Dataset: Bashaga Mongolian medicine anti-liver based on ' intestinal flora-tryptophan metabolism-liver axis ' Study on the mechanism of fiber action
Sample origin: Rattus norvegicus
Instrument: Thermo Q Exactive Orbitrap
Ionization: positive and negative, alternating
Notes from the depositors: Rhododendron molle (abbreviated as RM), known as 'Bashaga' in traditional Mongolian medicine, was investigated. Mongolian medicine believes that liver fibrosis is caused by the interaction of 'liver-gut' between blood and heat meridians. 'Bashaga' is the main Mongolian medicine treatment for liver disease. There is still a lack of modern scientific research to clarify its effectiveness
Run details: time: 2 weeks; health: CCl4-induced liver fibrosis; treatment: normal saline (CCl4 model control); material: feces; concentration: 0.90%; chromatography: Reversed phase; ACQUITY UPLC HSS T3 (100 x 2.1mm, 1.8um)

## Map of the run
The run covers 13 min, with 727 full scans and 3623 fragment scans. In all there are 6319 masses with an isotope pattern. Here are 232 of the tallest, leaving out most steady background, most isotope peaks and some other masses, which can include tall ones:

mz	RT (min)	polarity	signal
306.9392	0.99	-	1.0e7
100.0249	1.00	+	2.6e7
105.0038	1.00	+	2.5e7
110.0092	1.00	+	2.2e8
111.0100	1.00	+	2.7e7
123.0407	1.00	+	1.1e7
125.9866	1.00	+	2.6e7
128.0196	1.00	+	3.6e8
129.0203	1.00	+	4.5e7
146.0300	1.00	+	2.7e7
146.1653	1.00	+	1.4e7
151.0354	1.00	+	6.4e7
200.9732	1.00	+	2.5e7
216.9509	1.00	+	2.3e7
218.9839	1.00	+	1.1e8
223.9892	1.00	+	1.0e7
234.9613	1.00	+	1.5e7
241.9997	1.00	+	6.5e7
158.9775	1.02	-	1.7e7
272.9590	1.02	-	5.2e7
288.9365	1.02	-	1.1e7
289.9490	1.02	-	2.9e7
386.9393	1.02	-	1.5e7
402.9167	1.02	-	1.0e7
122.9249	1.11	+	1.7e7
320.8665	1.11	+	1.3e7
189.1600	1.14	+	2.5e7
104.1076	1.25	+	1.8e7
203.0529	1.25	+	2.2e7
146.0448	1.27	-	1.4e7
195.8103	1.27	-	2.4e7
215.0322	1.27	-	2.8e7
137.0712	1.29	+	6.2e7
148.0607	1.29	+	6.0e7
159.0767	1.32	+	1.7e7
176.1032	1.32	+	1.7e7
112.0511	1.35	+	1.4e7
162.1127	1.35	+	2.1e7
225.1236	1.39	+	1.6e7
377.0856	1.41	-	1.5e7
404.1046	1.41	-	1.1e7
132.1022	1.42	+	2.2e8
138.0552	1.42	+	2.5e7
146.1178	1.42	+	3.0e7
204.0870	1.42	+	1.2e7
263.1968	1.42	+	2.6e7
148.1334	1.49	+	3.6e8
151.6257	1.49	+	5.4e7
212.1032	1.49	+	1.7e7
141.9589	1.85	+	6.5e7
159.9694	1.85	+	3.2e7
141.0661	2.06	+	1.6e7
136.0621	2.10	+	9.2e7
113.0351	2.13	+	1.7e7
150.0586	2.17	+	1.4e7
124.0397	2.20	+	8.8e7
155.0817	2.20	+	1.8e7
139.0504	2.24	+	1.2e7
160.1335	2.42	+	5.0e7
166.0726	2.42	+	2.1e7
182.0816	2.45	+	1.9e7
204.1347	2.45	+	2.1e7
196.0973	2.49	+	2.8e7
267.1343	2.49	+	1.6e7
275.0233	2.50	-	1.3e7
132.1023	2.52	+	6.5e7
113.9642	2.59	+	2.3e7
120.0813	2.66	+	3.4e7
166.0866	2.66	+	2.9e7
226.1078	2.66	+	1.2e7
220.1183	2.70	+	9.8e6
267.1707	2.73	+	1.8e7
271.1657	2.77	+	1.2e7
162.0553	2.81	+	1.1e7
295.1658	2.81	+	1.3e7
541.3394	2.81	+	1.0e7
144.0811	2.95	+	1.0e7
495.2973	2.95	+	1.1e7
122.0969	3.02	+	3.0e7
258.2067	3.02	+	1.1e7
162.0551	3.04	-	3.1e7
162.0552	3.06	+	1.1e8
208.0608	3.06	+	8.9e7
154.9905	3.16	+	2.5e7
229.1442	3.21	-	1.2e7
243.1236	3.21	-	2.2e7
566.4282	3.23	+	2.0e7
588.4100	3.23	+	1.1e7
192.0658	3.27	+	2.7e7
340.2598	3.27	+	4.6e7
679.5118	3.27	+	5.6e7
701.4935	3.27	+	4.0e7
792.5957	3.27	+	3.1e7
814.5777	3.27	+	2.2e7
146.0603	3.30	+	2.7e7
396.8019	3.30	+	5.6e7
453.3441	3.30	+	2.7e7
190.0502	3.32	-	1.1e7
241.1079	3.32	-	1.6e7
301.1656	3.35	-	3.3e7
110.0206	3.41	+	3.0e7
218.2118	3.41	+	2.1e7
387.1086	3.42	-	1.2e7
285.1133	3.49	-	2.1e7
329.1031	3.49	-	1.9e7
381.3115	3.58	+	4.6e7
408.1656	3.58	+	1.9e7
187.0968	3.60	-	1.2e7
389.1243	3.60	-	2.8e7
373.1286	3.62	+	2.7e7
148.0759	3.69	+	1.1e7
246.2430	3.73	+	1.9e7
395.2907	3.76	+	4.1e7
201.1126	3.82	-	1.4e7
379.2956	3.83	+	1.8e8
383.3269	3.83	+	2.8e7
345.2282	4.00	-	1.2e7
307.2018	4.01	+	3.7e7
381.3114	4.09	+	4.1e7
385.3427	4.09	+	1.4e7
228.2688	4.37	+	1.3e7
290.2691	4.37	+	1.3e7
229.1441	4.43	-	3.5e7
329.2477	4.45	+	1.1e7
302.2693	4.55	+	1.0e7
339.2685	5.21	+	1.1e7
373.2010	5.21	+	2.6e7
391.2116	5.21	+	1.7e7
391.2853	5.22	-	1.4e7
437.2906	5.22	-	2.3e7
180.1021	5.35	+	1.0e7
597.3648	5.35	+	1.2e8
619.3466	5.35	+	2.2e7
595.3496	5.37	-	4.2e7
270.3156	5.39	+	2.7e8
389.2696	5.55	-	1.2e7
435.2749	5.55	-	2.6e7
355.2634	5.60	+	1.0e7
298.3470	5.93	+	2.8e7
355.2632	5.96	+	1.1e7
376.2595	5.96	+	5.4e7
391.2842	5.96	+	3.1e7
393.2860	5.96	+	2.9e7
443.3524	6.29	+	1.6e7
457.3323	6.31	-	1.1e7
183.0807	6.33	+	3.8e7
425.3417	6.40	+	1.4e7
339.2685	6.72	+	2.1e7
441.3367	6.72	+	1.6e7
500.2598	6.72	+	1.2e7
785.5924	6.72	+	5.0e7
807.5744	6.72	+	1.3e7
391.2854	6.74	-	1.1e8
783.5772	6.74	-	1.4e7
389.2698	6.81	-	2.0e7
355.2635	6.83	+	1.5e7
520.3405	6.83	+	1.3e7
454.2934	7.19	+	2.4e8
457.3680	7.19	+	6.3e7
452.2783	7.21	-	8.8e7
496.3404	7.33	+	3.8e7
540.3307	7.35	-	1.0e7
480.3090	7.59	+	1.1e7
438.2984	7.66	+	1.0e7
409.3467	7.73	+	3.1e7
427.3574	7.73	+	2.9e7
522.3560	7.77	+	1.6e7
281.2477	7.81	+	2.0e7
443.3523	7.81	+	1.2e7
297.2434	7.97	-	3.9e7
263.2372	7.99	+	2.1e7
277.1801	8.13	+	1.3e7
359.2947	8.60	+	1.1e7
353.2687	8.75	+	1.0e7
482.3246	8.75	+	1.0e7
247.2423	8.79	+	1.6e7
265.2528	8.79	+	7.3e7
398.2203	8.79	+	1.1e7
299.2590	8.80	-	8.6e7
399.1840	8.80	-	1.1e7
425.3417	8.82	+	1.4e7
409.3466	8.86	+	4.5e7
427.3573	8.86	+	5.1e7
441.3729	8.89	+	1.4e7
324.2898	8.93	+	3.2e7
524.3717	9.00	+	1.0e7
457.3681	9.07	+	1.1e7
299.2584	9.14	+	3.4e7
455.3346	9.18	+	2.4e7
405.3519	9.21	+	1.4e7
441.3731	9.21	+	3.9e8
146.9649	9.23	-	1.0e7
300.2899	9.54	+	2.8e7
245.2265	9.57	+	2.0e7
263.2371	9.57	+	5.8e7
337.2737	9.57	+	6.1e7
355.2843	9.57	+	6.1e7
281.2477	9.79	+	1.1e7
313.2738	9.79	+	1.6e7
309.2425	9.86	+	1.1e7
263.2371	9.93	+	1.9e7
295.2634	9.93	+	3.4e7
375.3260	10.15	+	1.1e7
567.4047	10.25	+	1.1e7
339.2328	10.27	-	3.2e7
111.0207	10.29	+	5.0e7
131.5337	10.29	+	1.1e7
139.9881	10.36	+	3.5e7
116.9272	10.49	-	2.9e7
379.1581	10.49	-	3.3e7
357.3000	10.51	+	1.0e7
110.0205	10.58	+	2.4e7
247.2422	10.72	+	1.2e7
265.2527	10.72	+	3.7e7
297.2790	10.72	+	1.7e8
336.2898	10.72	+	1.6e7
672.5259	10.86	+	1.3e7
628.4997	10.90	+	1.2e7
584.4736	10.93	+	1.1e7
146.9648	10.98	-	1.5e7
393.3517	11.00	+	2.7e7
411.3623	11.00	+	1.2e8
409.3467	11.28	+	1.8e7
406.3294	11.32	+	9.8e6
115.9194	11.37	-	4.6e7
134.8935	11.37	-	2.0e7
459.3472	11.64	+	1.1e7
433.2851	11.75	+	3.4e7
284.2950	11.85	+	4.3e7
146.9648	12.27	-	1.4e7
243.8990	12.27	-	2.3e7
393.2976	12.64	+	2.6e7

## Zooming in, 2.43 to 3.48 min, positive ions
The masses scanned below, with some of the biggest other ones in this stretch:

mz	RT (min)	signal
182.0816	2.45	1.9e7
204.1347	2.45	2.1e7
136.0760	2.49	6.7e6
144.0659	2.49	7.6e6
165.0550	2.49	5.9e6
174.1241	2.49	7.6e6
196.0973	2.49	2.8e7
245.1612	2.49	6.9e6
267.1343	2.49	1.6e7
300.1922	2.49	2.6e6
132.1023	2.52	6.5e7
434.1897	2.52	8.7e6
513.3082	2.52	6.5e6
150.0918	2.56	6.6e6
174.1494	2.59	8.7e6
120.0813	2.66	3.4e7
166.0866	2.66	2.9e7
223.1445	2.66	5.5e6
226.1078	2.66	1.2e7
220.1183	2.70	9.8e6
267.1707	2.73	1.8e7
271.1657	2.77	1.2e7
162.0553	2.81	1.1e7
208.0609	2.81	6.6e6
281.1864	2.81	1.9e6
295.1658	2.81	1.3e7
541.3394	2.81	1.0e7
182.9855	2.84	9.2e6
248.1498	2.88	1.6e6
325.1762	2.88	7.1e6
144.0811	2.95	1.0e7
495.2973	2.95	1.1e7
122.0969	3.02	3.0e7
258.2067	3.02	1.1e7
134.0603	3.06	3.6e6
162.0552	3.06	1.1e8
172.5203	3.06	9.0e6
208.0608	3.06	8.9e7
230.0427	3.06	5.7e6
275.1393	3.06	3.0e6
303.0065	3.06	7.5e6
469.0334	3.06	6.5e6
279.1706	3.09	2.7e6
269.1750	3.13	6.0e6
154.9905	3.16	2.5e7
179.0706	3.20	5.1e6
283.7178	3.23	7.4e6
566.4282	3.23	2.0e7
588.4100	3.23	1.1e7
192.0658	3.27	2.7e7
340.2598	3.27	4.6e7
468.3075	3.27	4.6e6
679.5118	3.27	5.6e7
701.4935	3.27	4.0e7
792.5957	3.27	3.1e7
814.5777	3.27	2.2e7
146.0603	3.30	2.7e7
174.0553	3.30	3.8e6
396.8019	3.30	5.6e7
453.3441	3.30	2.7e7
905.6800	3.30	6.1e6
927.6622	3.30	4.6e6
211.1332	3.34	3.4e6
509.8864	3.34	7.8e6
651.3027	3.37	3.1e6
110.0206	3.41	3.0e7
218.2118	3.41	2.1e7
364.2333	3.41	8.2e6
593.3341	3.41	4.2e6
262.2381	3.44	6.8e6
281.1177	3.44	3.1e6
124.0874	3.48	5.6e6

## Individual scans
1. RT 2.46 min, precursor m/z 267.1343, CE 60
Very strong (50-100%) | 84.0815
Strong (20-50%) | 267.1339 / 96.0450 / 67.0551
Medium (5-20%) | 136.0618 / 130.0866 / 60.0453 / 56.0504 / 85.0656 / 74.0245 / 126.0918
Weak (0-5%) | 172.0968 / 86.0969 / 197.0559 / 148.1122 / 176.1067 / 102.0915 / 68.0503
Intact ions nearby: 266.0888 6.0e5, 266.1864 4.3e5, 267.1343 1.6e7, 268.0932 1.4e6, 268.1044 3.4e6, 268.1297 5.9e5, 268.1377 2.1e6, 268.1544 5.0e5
Likely formula C13H18N2O4 ([M+H]+, ion C13H19N2O4+). Class: Carboxylic acids and derivatives.
Fragment ions: 56.0504 C3H6N+; 60.0453 C2H6NO+; 67.0551 C5H7+; 74.0245 C2H4NO2+ (C11H15NO2 lost); 84.0815 C5H10N+ (C8H9NO4 lost); 85.0656 C5H9O+ (C8H10N2O3 lost); 96.0450 C5H6NO+ (C8H13NO3 lost); 126.0918 C7H12NO+ (C6H7NO3 lost); 130.0866 C6H12NO2+ (C7H7NO2 lost); 136.0618 C4H10NO4+ (C9H9N lost); 172.0968 C8H14NO3+ (C5H5NO lost); 267.1339 C13H19N2O4+ precursor
Possible structures for C13H18N2O4 [M+H]+ (probability): CC(=O)NC(CCCCn1ccc(=O)cc1)C(=O)O (in silico) 12%; CC(=O)NC(CCCC[n+]1cccc(O)c1)C(=O)[O-] (in silico) 3%; none of these 85%

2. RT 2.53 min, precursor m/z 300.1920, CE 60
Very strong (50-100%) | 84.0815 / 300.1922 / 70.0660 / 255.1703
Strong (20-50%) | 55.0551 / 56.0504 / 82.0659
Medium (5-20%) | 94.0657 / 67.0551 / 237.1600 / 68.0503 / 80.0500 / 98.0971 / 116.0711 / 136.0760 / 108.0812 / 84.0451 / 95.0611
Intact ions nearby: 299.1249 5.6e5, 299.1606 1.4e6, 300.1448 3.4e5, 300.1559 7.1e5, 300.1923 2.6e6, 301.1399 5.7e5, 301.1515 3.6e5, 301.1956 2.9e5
Tentative composition C14H26N3O4+.
Fragment ions: 55.0551 C4H7+; 56.0504 C3H6N+; 67.0551 C5H7+; 68.0503 C4H6N+; 70.0660 C4H8N+; 80.0500 C5H6N+; 82.0659 C5H8N+; 84.0451 C4H6NO+; 84.0815 C5H10N+; 94.0657 C6H8N+; 95.0611 C5H7N2+; 98.0971 C6H12N+; 108.0812 C7H10N+ (C7H16N2O4 lost); 116.0711 C5H10NO2+ (C9H16N2O2 lost); 136.0760 C8H10NO+ (C6H16N2O3 lost); 300.1922 C14H26N3O4+ precursor

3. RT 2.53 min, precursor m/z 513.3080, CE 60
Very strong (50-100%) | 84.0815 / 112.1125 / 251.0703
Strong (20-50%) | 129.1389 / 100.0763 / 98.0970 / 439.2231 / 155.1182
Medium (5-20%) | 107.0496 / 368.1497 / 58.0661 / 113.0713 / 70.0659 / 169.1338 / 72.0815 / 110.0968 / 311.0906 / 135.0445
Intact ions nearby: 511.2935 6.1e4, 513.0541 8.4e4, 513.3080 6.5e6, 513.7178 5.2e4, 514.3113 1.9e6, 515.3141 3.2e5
Small ions: 129.1389 C7H17N2+, 113.0713 C5H9N2O+, 112.1125 C7H14N+, 110.0968 C7H12N+, 107.0496 C7H7O+, 100.0763 C5H10NO+, 98.0970 C6H12N+, 84.0815 C5H10N+, 72.0815 C4H10N+, 70.0659 C4H8N+. Formula: undetermined. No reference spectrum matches.

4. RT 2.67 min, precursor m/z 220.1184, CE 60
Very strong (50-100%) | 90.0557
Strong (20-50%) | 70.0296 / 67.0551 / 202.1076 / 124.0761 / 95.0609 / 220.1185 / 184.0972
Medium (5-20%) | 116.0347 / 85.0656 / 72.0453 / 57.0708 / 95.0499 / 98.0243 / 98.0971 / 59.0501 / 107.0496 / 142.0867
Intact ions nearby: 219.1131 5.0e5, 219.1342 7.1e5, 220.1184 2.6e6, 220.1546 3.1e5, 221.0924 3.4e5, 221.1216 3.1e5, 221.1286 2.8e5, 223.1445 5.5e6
[M+H]+ of C9H17NO5, probably pantothenic acid, CC(C)(CO)C(O)C(=O)NCCC(=O)O.
Fragment ions: 57.0708 C4H9+ (C5H9NO5 lost); 59.0501 C3H7O+ (C6H11NO4 lost); 67.0551 C5H7+ (C4H11NO5 lost); 70.0296 C3H4NO+ (C6H14O4 lost); 72.0453 C3H6NO+ (C6H12O4 lost); 85.0656 C5H9O+ (C4H9NO4 lost); 90.0557 C3H8NO2+ (C6H10O3 lost); 95.0499 C6H7O+; 98.0243 C4H4NO2+; 98.0971 C6H12N+ (C3H6O5 lost); 107.0496 C7H7O+; 116.0347 C4H6NO3+ (*C(=O)NCCC(=O)O); 124.0761 C7H10NO+; 142.0867 C7H12NO2+ (C2H6O3 lost); 184.0972 C9H14NO3+ (2 H2O lost); 202.1076 C9H16NO4+ (H2O lost); 220.1185 C9H18NO5+ precursor
Possible structures for C9H17NO5 [M+H]+ (probability): pantothenic acid, CC(C)(CO)C(O)C(=O)NCCC(=O)O 83%; none of these 17%

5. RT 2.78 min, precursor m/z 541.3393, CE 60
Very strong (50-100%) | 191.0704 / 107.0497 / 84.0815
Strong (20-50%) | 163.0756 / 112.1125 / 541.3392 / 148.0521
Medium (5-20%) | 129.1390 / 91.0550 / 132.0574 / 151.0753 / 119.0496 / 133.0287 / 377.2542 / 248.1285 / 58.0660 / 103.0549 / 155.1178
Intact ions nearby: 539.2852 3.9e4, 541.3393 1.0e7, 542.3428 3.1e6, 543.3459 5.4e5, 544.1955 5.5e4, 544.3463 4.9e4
Likely formula C30H44N4O5 ([M+H]+, ion C30H45N4O5+).
Fragment ions: 58.0660 C3H8N+; 84.0815 C5H10N+; 91.0550 C7H7+; 103.0549 C8H7+; 107.0497 C7H7O+; 112.1125 C7H14N+; 119.0496 C8H7O+; 129.1390 C7H17N2+; 132.0574 C9H8O+•; 133.0287 C8H5O2+; 148.0521 C7H6N3O+; 151.0753 C9H11O2+; 155.1178 C8H15N2O+; 163.0756 C10H11O2+; 191.0704 C11H11O3+; 541.3392 C30H45N4O5+ precursor
Possible structures for C30H44N4O5 [M+H]+ (probability): COc1ccc(C=CC(=O)N(CCCN)CCCCN(CCCN)C(=O)CCc2ccc(O)cc2)cc1OC (in silico) 12%; COc1ccc(C=CC(=O)N(CCCN)CCCCNCCCNC(=O)CCc2ccc(O)cc2)cc1OC (in silico) 5%; none of these 83%

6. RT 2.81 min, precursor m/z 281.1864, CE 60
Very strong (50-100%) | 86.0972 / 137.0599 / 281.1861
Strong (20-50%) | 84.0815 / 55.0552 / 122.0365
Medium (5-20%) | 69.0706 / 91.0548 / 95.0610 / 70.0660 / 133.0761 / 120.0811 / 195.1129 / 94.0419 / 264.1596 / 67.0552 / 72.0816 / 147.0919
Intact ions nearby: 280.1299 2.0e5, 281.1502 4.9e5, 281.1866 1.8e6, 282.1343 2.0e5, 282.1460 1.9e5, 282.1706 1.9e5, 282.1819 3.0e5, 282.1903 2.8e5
Tentative composition C15H25N2O3+.
Fragment ions: 55.0552 C4H7+; 67.0552 C5H7+; 69.0706 C5H9+; 70.0660 C4H8N+; 72.0816 C4H10N+; 84.0815 C5H10N+ (C10H15NO3 lost); 86.0972 C5H12N+ (C10H13NO3 lost); 91.0548 C7H7+ (C8H18N2O3 lost); 95.0610 C5H7N2+ (C10H18O3 lost); 120.0811 C8H10N+ (C7H15NO3 lost); 122.0365 C7H6O2+•; 133.0761 C8H9N2+ (C7H16O3 lost); 137.0599 C8H9O2+ (C7H16N2O lost); 147.0919 C9H11N2+ (C6H14O3 lost); 195.1129 C10H15N2O2+ (C5H10O lost); 281.1861 C15H25N2O3+ precursor

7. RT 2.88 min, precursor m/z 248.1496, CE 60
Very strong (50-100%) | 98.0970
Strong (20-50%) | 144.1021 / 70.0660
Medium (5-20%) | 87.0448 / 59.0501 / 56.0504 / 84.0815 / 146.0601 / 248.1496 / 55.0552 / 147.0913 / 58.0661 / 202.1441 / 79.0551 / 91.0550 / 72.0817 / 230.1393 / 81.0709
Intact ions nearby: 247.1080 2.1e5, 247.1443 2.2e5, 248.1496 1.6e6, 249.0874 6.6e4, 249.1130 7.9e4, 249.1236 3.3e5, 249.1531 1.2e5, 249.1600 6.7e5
Likely formula C11H21NO5 ([M+H]+, ion C11H22NO5+).
Fragment ions: 55.0552 C4H7+ (C7H15NO5 lost); 56.0504 C3H6N+ (C8H16O5 lost); 58.0661 C3H8N+ (C8H14O5 lost); 59.0501 C3H7O+ (C8H15NO4 lost); 70.0660 C4H8N+ (C7H14O5 lost); 72.0817 C4H10N+ (C7H12O5 lost); 79.0551 C6H7+; 81.0709 C6H9+ (C5H13NO5 lost); 84.0815 C5H10N+ (C6H12O5 lost); 87.0448 C4H7O2+ (C7H15NO3 lost); 91.0550 C7H7+; 98.0970 C6H12N+ (C5H10O5 lost); 144.1021 C7H14NO2+ (C4H8O3 lost); 146.0601 C9H8NO+; 202.1441 C10H20NO3+ (CH2O2 lost); 230.1393 C11H20NO4+ (H2O lost); 248.1496 C11H22NO5+ precursor

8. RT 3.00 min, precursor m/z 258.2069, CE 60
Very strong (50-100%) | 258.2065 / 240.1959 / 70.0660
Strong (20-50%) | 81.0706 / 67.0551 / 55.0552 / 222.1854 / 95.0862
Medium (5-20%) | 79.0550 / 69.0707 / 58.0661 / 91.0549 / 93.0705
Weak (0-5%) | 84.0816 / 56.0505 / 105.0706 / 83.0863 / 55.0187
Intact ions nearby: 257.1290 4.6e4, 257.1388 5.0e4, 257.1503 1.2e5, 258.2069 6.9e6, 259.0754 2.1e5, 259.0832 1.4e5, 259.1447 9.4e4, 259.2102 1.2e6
Likely formula C14H27NO3 ([M+H]+, ion C14H28NO3+).
Fragment ions: 55.0187 C3H3O+; 55.0552 C4H7+; 56.0505 C3H6N+; 58.0661 C3H8N+; 67.0551 C5H7+ (C9H21NO3 lost); 69.0707 C5H9+ (C9H19NO3 lost); 70.0660 C4H8N+ (C10H20O3 lost); 79.0550 C6H7+; 81.0706 C6H9+ (C8H19NO3 lost); 83.0863 C6H11+ (C8H17NO3 lost); 84.0816 C5H10N+ (C9H18O3 lost); 91.0549 C7H7+; 93.0705 C7H9+; 95.0862 C7H11+ (C7H17NO3 lost); 105.0706 C8H9+; 258.2065 C14H28NO3+ precursor
Possible structures for C14H27NO3 [M+H]+ (probability): CC1NC(CCCCCCCC(=O)O)CCC1O 46%; none of these 54%

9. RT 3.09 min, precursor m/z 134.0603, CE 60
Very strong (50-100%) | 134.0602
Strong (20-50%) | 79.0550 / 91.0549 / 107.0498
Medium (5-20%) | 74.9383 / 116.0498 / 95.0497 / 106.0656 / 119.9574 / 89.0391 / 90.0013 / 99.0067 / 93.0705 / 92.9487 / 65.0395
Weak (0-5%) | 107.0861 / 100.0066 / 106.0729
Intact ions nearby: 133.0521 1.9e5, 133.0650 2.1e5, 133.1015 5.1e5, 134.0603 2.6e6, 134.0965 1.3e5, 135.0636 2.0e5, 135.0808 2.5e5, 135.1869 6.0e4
The ion is C8H8NO+.
Fragment ions: 65.0395 C5H5+ (C3H3NO lost); 79.0550 C6H7+ (C2HNO lost); 89.0391 C7H5+ (CH3NO lost); 91.0549 C7H7+ (HNCO lost); 95.0497 C6H7O+ (C2HN lost); 106.0656 C7H8N+ (CO lost); 107.0498 C7H7O+ (HCN lost); 116.0498 C8H6N+ (H2O lost); 134.0602 C8H8NO+ precursor
Possible structures (probability): 1,2,3,6-Tetrahydrophthalimide, O=C1NC(=O)C2CC=CCC12 as [M+H-H2O]+ 6%; Mandelonitrile, N#CC(O)c1ccccc1 as [M+H]+ 6%; none of these 88%

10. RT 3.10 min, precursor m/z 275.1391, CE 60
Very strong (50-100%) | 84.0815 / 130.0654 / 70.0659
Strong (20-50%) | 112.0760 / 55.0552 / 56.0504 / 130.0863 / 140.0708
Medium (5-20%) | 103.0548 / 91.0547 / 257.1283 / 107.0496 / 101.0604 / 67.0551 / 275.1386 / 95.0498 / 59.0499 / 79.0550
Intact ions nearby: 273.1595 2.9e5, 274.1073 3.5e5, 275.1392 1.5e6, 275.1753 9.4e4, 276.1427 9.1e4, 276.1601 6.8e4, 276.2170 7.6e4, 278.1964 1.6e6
Likely formula C15H18N2O3 ([M+H]+, ion C15H19N2O3+).
Fragment ions: 55.0552 C4H7+; 56.0504 C3H6N+; 59.0499 C3H7O+; 67.0551 C5H7+; 70.0659 C4H8N+; 79.0550 C6H7+ (C9H12N2O3 lost); 84.0815 C5H10N+ (C10H9NO3 lost); 91.0547 C7H7+ (C8H12N2O3 lost); 95.0498 C6H7O+ (C9H12N2O2 lost); 101.0604 C5H9O2+ (C10H10N2O lost); 103.0548 C8H7+ (C7H12N2O3 lost); 107.0496 C7H7O+ (C8H12N2O2 lost); 112.0760 C6H10NO+ (C9H9NO2 lost); 130.0654 C9H8N+ (C6H11NO3 lost); 130.0863 C6H12NO2+ (C9H7NO lost); 140.0708 C7H10NO2+ (C8H9NO lost); 275.1386 C15H19N2O3+ precursor
Possible structures for C15H18N2O3 [M+H]+ (probability): O=C(O)CCCCNCC(=O)c1c[nH]c2ccccc12 (in silico) 22%; none of these 78%

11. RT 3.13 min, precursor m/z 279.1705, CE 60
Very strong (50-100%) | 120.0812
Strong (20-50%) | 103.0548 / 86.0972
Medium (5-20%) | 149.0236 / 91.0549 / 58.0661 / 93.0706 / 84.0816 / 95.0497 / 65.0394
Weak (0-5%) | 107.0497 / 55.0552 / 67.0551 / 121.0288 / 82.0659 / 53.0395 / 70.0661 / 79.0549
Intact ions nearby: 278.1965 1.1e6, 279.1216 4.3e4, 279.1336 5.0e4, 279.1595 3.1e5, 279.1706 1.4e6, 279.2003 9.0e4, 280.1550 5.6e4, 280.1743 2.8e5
Level 3: C15H22N2O3 | [M+H]+ | H-Leu-Phe-OH or isomer | CC(C)CC(N)C(=O)NC(Cc1ccccc1)C(=O)O The isomer Phenylalanylisoleucine (CCC(C)C(NC(=O)C(N)Cc1ccccc1)C(=O)O) fits about as well.
Fragment ions: 53.0395 C4H5+; 65.0394 C5H5+; 79.0549 C6H7+; 86.0972 C5H12N+ (C10H11NO3 lost); 91.0549 C7H7+ (C8H16N2O3 lost); 93.0706 C7H9+ (C8H14N2O3 lost); 95.0497 C6H7O+ (C9H16N2O2 lost); 103.0548 C8H7+ (C7H16N2O3 lost); 107.0497 C7H7O+ (C8H16N2O2 lost); 120.0812 C8H10N+ (C7H13NO3 lost); 121.0288 C7H5O2+ (C8H18N2O lost); 149.0236 C8H5O3+ (C7H18N2 lost)

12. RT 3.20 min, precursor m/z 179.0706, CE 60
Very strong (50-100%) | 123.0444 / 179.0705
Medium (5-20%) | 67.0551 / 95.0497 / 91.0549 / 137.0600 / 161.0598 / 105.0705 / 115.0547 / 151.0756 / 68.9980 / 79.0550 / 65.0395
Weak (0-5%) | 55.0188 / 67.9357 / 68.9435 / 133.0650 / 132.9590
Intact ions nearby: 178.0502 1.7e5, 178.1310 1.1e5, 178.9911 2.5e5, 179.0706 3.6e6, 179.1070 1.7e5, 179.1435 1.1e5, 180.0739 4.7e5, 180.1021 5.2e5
Likely formula C10H10O3 ([M+H]+, ion C10H11O3+).
Fragment ions: 55.0188 C3H3O+ (C7H8O2 lost); 65.0395 C5H5+ (C5H6O3 lost); 67.0551 C5H7+ (C5H4O3 lost); 68.9980 C3HO2+ (C7H10O lost); 79.0550 C6H7+ (C4H4O3 lost); 91.0549 C7H7+ (C3H4O3 lost); 95.0497 C6H7O+ (C4H4O2 lost); 105.0705 C8H9+ (C2H2O3 lost); 115.0547 C9H7+ (CH2O2 + H2O lost); 123.0444 C7H7O2+ (C3H4O lost); 137.0600 C8H9O2+ (C2H2O lost); 151.0756 C9H11O2+ (CO lost); 161.0598 C10H9O2+ (H2O lost); 179.0705 C10H11O3+ precursor

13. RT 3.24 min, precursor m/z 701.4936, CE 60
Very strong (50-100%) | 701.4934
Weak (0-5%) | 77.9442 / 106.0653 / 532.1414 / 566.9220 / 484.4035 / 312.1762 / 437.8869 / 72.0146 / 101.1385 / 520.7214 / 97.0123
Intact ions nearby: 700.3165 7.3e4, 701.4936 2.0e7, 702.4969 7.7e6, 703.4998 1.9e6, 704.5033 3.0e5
Tentative composition C36H66N6NaO6+. Another ion of the same compound would help confirm this.

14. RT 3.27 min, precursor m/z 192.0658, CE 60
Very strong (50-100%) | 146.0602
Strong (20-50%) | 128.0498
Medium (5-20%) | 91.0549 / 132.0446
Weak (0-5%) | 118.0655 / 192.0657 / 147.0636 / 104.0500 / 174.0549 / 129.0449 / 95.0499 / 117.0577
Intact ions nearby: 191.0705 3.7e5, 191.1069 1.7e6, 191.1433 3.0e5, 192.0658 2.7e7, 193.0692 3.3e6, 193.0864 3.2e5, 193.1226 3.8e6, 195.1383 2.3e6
Neutral formula C10H9NO3 ([M+H]+); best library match (2-oxo-2,3-dihydro-1H-indol-3-yl)acetic acid, SMILES C1(=O)Nc2ccccc2C1CC(=O)O. The isomer 2-oxo-1,2,3,4-tetrahydroquinoline-4-carboxylic acid (O=C1CC(C(=O)O)c2ccccc2N1) fits about as well.
Fragment ions: 91.0549 C7H7+ (C3H3NO3 lost); 95.0499 C6H7O+ (C4H3NO2 lost); 104.0500 C7H6N+ (C3H4O3 lost); 118.0655 C8H8N+ (C2H2O3 lost); 128.0498 C9H6N+ (CH2O2 + H2O lost); 132.0446 C8H6NO+ (C2H4O2 lost); 146.0602 C9H8NO+ (CH2O2 lost); 174.0549 C10H8NO2+ (H2O lost); 192.0657 C10H10NO3+ precursor

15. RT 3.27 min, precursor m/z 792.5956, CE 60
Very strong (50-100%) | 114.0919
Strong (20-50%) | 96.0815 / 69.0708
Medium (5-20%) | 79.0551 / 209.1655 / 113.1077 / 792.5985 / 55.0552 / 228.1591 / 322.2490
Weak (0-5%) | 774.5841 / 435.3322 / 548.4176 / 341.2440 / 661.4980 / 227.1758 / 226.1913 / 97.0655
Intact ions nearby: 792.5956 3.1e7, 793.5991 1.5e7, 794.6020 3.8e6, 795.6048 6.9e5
Tentative composition C42H78N7O7+.
Fragment ions: 55.0552 C4H7+; 69.0708 C5H9+; 79.0551 C6H7+; 96.0815 C6H10N+; 113.1077 C6H13N2+; 114.0919 C6H12NO+; 209.1655 C12H21N2O+; 435.3322 C19H43N6O5+; 792.5985 C42H78N7O7+ precursor
Possible structures for C42H77N7O7 [M+H]+ (probability): O=C1CCCCCNC(=O)CCCCCNC(=O)CCCCCNC(=O)CCCCCNC(=O)CCCCCNC(=O)CCCCCNC(=O)CCCCCN1 38%; none of these 62%

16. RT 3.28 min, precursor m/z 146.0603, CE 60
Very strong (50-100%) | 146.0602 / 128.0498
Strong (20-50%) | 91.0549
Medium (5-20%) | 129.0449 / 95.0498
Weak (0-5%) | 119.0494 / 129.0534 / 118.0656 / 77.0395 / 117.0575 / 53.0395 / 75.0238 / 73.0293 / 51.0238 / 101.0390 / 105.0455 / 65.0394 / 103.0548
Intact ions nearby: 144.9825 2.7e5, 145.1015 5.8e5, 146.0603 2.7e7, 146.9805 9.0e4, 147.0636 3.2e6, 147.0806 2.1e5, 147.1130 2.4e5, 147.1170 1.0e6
Comes out with scan 14, which has this ion among its fragments, so it may be a piece formed before the scan. From this scan alone: The ion is C9H8NO+. Class: Isoquinolines and derivatives. May be an in-source fragment.
Fragment ions: 77.0395 C6H5+ (C3H3NO lost); 91.0549 C7H7+ (C2HNO lost); 118.0656 C8H8N+ (CO lost); 119.0494 C8H7O+ (HCN lost); 128.0498 C9H6N+ (H2O lost); 146.0602 C9H8NO+ precursor

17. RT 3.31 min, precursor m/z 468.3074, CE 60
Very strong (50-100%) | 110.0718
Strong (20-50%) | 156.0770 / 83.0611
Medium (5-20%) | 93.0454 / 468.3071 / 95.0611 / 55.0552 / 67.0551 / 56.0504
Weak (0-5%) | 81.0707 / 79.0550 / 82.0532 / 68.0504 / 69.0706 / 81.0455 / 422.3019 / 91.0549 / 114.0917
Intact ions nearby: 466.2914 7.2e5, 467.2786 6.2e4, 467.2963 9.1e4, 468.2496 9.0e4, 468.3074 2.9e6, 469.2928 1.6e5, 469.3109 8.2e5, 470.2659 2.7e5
Tentative composition C24H42N3O6+.
Fragment ions: 55.0552 C4H7+; 56.0504 C3H6N+; 67.0551 C5H7+; 79.0550 C6H7+; 81.0707 C6H9+; 83.0611 C4H7N2+; 93.0454 C5H5N2+; 95.0611 C5H7N2+; 110.0718 C5H8N3+; 156.0770 C6H10N3O2+; 468.3071 C24H42N3O6+ precursor

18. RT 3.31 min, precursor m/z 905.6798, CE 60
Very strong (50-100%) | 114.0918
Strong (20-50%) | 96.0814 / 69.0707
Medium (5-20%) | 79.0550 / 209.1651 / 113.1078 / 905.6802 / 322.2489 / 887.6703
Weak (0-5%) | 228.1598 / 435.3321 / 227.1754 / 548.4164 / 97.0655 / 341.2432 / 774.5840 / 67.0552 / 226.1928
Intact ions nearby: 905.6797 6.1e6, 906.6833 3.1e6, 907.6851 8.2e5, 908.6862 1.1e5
[2M+H]+ of C24H44N4O4, probably O=C1CCCCCNC(=O)CCCCCNC(=O)CCCCCNC(=O)CCCCCN1. Another ion of the same compound would help confirm this.
Fragment ions: 69.0707 C5H9+; 79.0550 C6H7+; 96.0814 C6H10N+; 113.1078 C6H13N2+; 114.0918 C6H12NO+; 209.1651 C12H21N2O+; 228.1598 C12H22NO3+; 435.3321 C19H43N6O5+; 905.6802 C48H89N8O8+ precursor

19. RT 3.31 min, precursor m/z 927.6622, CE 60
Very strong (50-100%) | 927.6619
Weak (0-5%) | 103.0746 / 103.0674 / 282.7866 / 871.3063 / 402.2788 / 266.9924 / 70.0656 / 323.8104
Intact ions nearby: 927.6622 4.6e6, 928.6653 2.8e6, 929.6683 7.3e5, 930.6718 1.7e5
Elutes with scan 18, and together they fit one molecule, C24H44N4O4, as [2M+H]+ there and [2M+Na]+ here. [2M+Na]+ of C24H44N4O4; best candidate, uncertain: O=C1CCCCCNC(=O)CCCCCNC(=O)CCCCCNC(=O)CCCCCN1. Another ion of the same compound would help confirm this.
Fragment ions: 70.0656 C4H8N+; 402.2788 C26H37NNaO+; 927.6619 C48H88N8NaO8+ precursor

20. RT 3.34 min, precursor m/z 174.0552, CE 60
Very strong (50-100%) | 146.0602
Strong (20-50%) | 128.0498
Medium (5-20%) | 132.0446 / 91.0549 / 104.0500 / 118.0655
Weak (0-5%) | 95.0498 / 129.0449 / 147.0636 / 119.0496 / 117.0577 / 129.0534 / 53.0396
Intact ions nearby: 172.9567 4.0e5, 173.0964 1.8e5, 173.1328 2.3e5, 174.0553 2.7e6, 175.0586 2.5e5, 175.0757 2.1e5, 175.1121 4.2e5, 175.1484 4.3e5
Elutes with scan 14, and together they fit one molecule, C10H9NO3, as [M+H]+ there and [M+H-H2O]+ here. That would make the ion C10H8NO2+.
Fragment ions: 91.0549 C7H7+ (C3HNO2 lost); 104.0500 C7H6N+ (C3H2O2 lost); 118.0655 C8H8N+ (C2O2 lost); 128.0498 C9H6N+ (CH2O2 lost); 132.0446 C8H6NO+ (C2H2O lost); 146.0602 C9H8NO+ (CO lost)

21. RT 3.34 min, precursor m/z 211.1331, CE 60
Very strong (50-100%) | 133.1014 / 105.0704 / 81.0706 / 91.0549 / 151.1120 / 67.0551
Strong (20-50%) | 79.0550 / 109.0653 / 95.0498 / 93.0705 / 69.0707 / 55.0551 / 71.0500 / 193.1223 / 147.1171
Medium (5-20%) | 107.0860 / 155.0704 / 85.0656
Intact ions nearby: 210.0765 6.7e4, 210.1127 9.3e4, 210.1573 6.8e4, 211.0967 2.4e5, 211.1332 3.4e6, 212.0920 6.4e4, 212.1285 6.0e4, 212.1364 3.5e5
Likely formula C12H18O3 ([M+H]+, ion C12H19O3+).
Fragment ions: 55.0551 C4H7+ (C8H12O3 lost); 67.0551 C5H7+ (C7H12O3 lost); 69.0707 C5H9+ (C7H10O3 lost); 71.0500 C4H7O+ (C8H12O2 lost); 79.0550 C6H7+ (C6H12O3 lost); 81.0706 C6H9+ (C6H10O3 lost); 85.0656 C5H9O+ (C7H10O2 lost); 91.0549 C7H7+ (C5H12O3 lost); 93.0705 C7H9+ (C5H10O3 lost); 95.0498 C6H7O+ (C6H12O2 lost); 105.0704 C8H9+ (C4H10O3 lost); 107.0860 C8H11+ (C4H8O3 lost); 109.0653 C7H9O+ (C5H10O2 lost); 133.1014 C10H13+ (C2H6O3 lost); 147.1171 C11H15+ (CH2O2 + H2O lost); 151.1120 C10H15O+ (C2H4O2 lost); 155.0704 C8H11O3+ (C4H8 lost)

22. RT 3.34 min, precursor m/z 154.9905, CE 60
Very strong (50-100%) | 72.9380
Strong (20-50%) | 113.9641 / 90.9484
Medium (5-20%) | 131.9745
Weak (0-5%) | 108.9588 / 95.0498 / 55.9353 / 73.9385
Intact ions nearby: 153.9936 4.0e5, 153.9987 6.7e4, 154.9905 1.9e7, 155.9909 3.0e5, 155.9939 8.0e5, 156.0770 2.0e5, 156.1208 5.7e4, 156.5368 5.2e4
Likely inorganic or metal-containing ion.

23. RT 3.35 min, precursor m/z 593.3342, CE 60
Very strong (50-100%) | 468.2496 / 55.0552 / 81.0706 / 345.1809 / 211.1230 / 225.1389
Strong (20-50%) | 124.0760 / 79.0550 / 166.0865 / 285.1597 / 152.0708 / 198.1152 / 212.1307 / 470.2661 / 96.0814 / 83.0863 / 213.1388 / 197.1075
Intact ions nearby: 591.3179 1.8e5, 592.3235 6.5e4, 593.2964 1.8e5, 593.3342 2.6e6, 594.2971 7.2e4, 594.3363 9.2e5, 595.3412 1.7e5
Tentative composition C33H45N4O6+.
Fragment ions: 55.0552 C4H7+; 79.0550 C6H7+; 81.0706 C6H9+; 83.0863 C6H11+; 96.0814 C6H10N+; 124.0760 C7H10NO+; 152.0708 C8H10NO2+; 166.0865 C9H12NO2+; 197.1075 C13H13N2+; 213.1388 C14H17N2+; 225.1389 C15H17N2+; 470.2661 C26H36N3O5+ (C7H9NO lost)
Possible structures for C33H44N4O6 [M+H]+ (probability): CCC1=C(C)C(Cc2[nH]c(C=C3N=C(CC4NC(=O)C(C)C4CC)C(C)=C3CCC(=O)O)c(CCC(=O)O)c2C)NC1=O (in silico) 14%; none of these 86%

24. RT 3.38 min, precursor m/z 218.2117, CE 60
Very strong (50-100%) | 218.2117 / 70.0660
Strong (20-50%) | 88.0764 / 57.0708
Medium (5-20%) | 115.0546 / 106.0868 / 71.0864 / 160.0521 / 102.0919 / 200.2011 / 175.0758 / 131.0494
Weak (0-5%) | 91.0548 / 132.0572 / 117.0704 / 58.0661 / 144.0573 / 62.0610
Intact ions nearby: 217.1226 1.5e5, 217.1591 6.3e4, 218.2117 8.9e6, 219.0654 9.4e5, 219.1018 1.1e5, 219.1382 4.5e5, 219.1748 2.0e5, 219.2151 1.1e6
[M+H]+ of C12H27NO2; best candidate, uncertain: 2-[2-hydroxyethyl(octyl)amino]ethanol, CCCCCCCCN(CCO)CCO. Class: Organonitrogen compounds.
Fragment ions: 57.0708 C4H9+ (C8H19NO2 lost); 58.0661 C3H8N+ (C9H20O2 lost); 62.0610 C2H8NO+ (C10H20O lost); 70.0660 C4H8N+; 71.0864 C5H11+ (C7H17NO2 lost); 88.0764 C4H10NO+ (C8H18O lost); 102.0919 C5H12NO+ (C7H16O lost); 106.0868 C4H12NO2+ (C8H16 lost); 200.2011 C12H26NO+ (H2O lost); 218.2117 C12H28NO2+ precursor
Possible structures (probability): 2-[2-hydroxyethyl(octyl)amino]ethanol, CCCCCCCCN(CCO)CCO as [M+H]+ 57%; Dodecanoic acid, CCCCCCCCCCCC(=O)O as [M+NH4]+ 7%; none of these 36%

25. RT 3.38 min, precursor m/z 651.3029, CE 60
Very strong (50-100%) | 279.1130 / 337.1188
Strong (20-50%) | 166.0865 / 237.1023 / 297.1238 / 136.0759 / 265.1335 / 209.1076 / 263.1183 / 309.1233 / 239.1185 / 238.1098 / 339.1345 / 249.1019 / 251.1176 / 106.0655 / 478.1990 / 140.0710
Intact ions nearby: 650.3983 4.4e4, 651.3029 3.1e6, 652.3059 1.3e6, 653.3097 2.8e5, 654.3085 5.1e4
Best formula C33H37F3N8O3 as [M+H]+; not identified further.
Fragment ions: 106.0655 C7H8N+; 140.0710 C7H10NO2+; 238.1098 C13H12N5+; 249.1019 C9H10FN8+; 251.1176 C9H12FN8+; 265.1335 C10H14FN8+; 337.1188 C12H14FN8O3+; 339.1345 C12H16FN8O3+

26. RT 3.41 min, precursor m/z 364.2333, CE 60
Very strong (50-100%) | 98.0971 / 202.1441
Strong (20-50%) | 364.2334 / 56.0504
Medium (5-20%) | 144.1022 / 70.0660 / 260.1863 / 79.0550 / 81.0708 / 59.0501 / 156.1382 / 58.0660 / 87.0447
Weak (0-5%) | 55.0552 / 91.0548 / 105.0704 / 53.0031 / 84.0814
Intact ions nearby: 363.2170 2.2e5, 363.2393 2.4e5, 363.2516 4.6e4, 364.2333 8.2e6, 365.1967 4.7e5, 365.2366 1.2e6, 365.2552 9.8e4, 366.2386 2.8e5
Likely formula C17H33NO7 ([M+H]+, ion C17H34NO7+).
Fragment ions: 55.0552 C4H7+; 56.0504 C3H6N+; 58.0660 C3H8N+; 59.0501 C3H7O+; 70.0660 C4H8N+; 79.0550 C6H7+; 81.0708 C6H9+; 87.0447 C4H7O2+; 98.0971 C6H12N+; 144.1022 C7H14NO2+; 156.1382 C9H18NO+; 202.1441 C10H20NO3+ (C7H14O4 lost); 260.1863 C13H26NO4+ (C4H8O3 lost); 364.2334 C17H34NO7+ precursor

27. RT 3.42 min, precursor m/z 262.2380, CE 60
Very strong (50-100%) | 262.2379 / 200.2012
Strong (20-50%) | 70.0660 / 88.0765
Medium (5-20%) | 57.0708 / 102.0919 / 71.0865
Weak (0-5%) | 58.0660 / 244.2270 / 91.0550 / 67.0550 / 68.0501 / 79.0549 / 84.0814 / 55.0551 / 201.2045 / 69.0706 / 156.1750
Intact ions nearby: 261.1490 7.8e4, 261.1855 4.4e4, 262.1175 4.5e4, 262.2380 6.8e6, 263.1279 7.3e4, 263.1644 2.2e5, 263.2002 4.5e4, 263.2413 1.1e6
[M+H]+ of C14H31NO3; best candidate, uncertain: 2-[2-(2-hydroxyethoxy)ethyl-octylamino]ethanol, CCCCCCCCN(CCO)CCOCCO. Class: Organonitrogen compounds.
Fragment ions: 57.0708 C4H9+; 58.0660 C3H8N+; 70.0660 C4H8N+; 71.0865 C5H11+ (C9H21NO3 lost); 88.0765 C4H10NO+ (C10H22O2 lost); 91.0550 C7H7+; 102.0919 C5H12NO+ (C9H20O2 lost); 200.2012 C12H26NO+ (C2H6O2 lost); 262.2379 C14H32NO3+ precursor
Possible structures for C14H31NO3 [M+H]+ (probability): 2-[2-(2-hydroxyethoxy)ethyl-octylamino]ethanol, CCCCCCCCN(CCO)CCOCCO 69%; none of these 31%

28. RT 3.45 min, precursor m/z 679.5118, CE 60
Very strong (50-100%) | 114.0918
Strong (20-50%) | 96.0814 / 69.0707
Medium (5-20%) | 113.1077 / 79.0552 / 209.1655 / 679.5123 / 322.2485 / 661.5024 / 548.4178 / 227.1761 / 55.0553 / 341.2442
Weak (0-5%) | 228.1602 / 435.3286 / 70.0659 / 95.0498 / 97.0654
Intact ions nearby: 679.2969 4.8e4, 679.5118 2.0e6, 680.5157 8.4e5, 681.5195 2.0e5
[M+H]+ of C36H66N6O6, probably O=C1CCCCCNC(=O)CCCCCNC(=O)CCCCCNC(=O)CCCCCNC(=O)CCCCCNC(=O)CCCCCN1.
Fragment ions: 55.0553 C4H7+; 69.0707 C5H9+; 79.0552 C6H7+; 96.0814 C6H10N+; 113.1077 C6H13N2+; 114.0918 C6H12NO+; 209.1655 C12H21N2O+; 227.1761 C12H23N2O2+; 679.5123 C36H67N6O6+ precursor
Possible structures for C36H66N6O6 [M+H]+ (probability): O=C1CCCCCNC(=O)CCCCCNC(=O)CCCCCNC(=O)CCCCCNC(=O)CCCCCNC(=O)CCCCCN1 73%; none of these 27%

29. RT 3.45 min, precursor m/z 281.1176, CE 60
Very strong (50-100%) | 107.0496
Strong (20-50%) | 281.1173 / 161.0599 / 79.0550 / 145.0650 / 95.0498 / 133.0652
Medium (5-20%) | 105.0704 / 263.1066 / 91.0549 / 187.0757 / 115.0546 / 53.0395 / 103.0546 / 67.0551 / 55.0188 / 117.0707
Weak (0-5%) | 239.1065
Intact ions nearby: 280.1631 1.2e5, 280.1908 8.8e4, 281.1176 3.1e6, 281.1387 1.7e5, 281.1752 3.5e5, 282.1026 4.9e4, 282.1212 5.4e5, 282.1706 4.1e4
Likely formula C18H16O3 ([M+H]+, ion C18H17O3+).
Fragment ions: 53.0395 C4H5+; 55.0188 C3H3O+; 67.0551 C5H7+; 79.0550 C6H7+; 91.0549 C7H7+ (C11H10O3 lost); 95.0498 C6H7O+ (C12H10O2 lost); 103.0546 C8H7+ (C10H10O3 lost); 105.0704 C8H9+ (C10H8O3 lost); 107.0496 C7H7O+ (C11H10O2 lost); 115.0546 C9H7+ (C9H10O3 lost); 117.0707 C9H9+ (C9H8O3 lost); 133.0652 C9H9O+ (C9H8O2 lost); 145.0650 C10H9O+ (C8H8O2 lost); 161.0599 C10H9O2+ (C8H8O lost); 187.0757 C12H11O2+ (C6H6O lost); 281.1173 C18H17O3+ precursor

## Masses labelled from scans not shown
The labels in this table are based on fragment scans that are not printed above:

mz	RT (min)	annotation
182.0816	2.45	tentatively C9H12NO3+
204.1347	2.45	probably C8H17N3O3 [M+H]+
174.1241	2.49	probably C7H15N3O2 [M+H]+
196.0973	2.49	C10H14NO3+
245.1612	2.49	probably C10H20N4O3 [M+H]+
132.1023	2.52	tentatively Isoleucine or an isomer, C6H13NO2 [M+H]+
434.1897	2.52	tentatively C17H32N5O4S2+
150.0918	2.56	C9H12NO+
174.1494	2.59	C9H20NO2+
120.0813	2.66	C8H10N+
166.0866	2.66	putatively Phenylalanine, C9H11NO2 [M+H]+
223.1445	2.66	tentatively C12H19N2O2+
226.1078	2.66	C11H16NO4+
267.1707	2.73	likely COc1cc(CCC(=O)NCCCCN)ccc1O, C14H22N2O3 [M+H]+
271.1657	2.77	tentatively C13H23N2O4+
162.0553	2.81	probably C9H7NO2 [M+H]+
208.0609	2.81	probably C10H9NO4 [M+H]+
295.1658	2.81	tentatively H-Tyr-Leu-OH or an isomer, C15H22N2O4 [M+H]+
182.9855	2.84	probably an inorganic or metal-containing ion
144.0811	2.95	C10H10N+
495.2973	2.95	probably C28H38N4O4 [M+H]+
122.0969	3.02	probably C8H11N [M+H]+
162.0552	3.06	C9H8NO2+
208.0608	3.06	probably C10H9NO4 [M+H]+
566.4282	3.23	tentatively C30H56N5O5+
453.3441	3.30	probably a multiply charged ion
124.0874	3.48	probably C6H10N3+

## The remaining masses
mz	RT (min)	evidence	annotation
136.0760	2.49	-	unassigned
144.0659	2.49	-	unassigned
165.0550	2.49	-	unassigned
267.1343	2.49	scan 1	probably C13H18N2O4 [M+H]+
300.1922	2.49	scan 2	tentatively C14H26N3O4+
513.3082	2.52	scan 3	unassigned
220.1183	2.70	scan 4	likely pantothenic acid, C9H17NO5 [M+H]+
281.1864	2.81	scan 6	tentatively C15H25N2O3+
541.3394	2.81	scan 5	probably C30H44N4O5 [M+H]+
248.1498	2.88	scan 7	probably C11H21NO5 [M+H]+
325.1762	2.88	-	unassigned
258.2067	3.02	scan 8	probably C14H27NO3 [M+H]+
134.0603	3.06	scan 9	C8H8NO+
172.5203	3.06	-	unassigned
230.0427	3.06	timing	probably [M+Na]+ of the molecule that gives 208.0608 (C10H9NO4)
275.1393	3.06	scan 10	probably C15H18N2O3 [M+H]+
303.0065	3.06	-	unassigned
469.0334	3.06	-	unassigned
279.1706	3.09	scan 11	tentatively H-Leu-Phe-OH or an isomer, C15H22N2O3 [M+H]+
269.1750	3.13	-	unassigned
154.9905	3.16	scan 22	probably an inorganic or metal-containing ion
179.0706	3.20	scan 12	probably C10H10O3 [M+H]+
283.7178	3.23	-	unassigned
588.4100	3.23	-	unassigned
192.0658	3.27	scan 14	putatively (2-oxo-2,3-dihydro-1H-indol-3-yl)acetic acid or an isomer, C10H9NO3 [M+H]+
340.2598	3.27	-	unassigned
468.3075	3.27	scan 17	tentatively C24H42N3O6+
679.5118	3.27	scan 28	likely O=C1CCCCCNC(=O)CCCCCNC(=O)CCCCCNC(=O)CCCCCNC(=O)CCCCCNC(=O)CCCCCN1, C36H66N6O6 [M+H]+, usually a lab contaminant
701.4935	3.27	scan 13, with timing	probably [M+Na]+ of the molecule that gives 679.5118 (C36H66N6O6), usually a lab contaminant
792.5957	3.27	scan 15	tentatively C42H78N7O7+
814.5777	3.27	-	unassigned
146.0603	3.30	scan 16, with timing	C9H8NO+, probably an in-source fragment of the molecule that gives 192.0658 (putatively (2-oxo-2,3-dihydro-1H-indol-3-yl)acetic acid or an isomer)
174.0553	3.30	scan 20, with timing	probably [M+H-H2O]+ of the molecule that gives 192.0658 (putatively (2-oxo-2,3-dihydro-1H-indol-3-yl)acetic acid or an isomer)
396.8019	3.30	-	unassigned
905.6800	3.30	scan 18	likely O=C1CCCCCNC(=O)CCCCCNC(=O)CCCCCNC(=O)CCCCCN1, C24H44N4O4 [2M+H]+, usually a lab contaminant
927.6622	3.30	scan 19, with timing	probably [2M+Na]+ of the molecule that gives 905.6800 (likely O=C1CCCCCNC(=O)CCCCCNC(=O)CCCCCNC(=O)CCCCCN1), usually a lab contaminant
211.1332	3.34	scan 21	probably C12H18O3 [M+H]+
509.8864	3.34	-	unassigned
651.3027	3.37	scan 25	probably C33H37F3N8O3 [M+H]+
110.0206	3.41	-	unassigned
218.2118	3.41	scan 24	tentatively 2-[2-hydroxyethyl(octyl)amino]ethanol, C12H27NO2 [M+H]+, usually a lab contaminant
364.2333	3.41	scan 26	probably C17H33NO7 [M+H]+
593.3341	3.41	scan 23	tentatively C33H45N4O6+
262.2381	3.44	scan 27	tentatively 2-[2-(2-hydroxyethoxy)ethyl-octylamino]ethanol, C14H31NO3 [M+H]+, usually a lab contaminant
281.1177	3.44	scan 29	probably C18H16O3 [M+H]+

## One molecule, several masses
- At 3.06 min, 2 masses probably come from one molecule, C10H9NO4: 208.0608 [M+H]+ and 230.0427 [M+Na]+.
- At 3.27 min, 2 masses probably come from one molecule, likely O=C1CCCCCNC(=O)CCCCCNC(=O)CCCCCNC(=O)CCCCCNC(=O)CCCCCNC(=O)CCCCCN1 (C36H66N6O6), usually a lab contaminant: 679.5118 [M+H]+ and 701.4935 [M+Na]+.
- At 3.27 min, 3 masses probably come from one molecule, putatively (2-oxo-2,3-dihydro-1H-indol-3-yl)acetic acid or an isomer (C10H9NO3): 192.0658 [M+H]+, 174.0553 [M+H-H2O]+ and 146.0603 fragment.
- At 3.30 min, 2 masses probably come from one molecule, likely O=C1CCCCCNC(=O)CCCCCNC(=O)CCCCCNC(=O)CCCCCN1 (C24H44N4O4), usually a lab contaminant: 905.6800 [2M+H]+ and 927.6622 [2M+Na]+.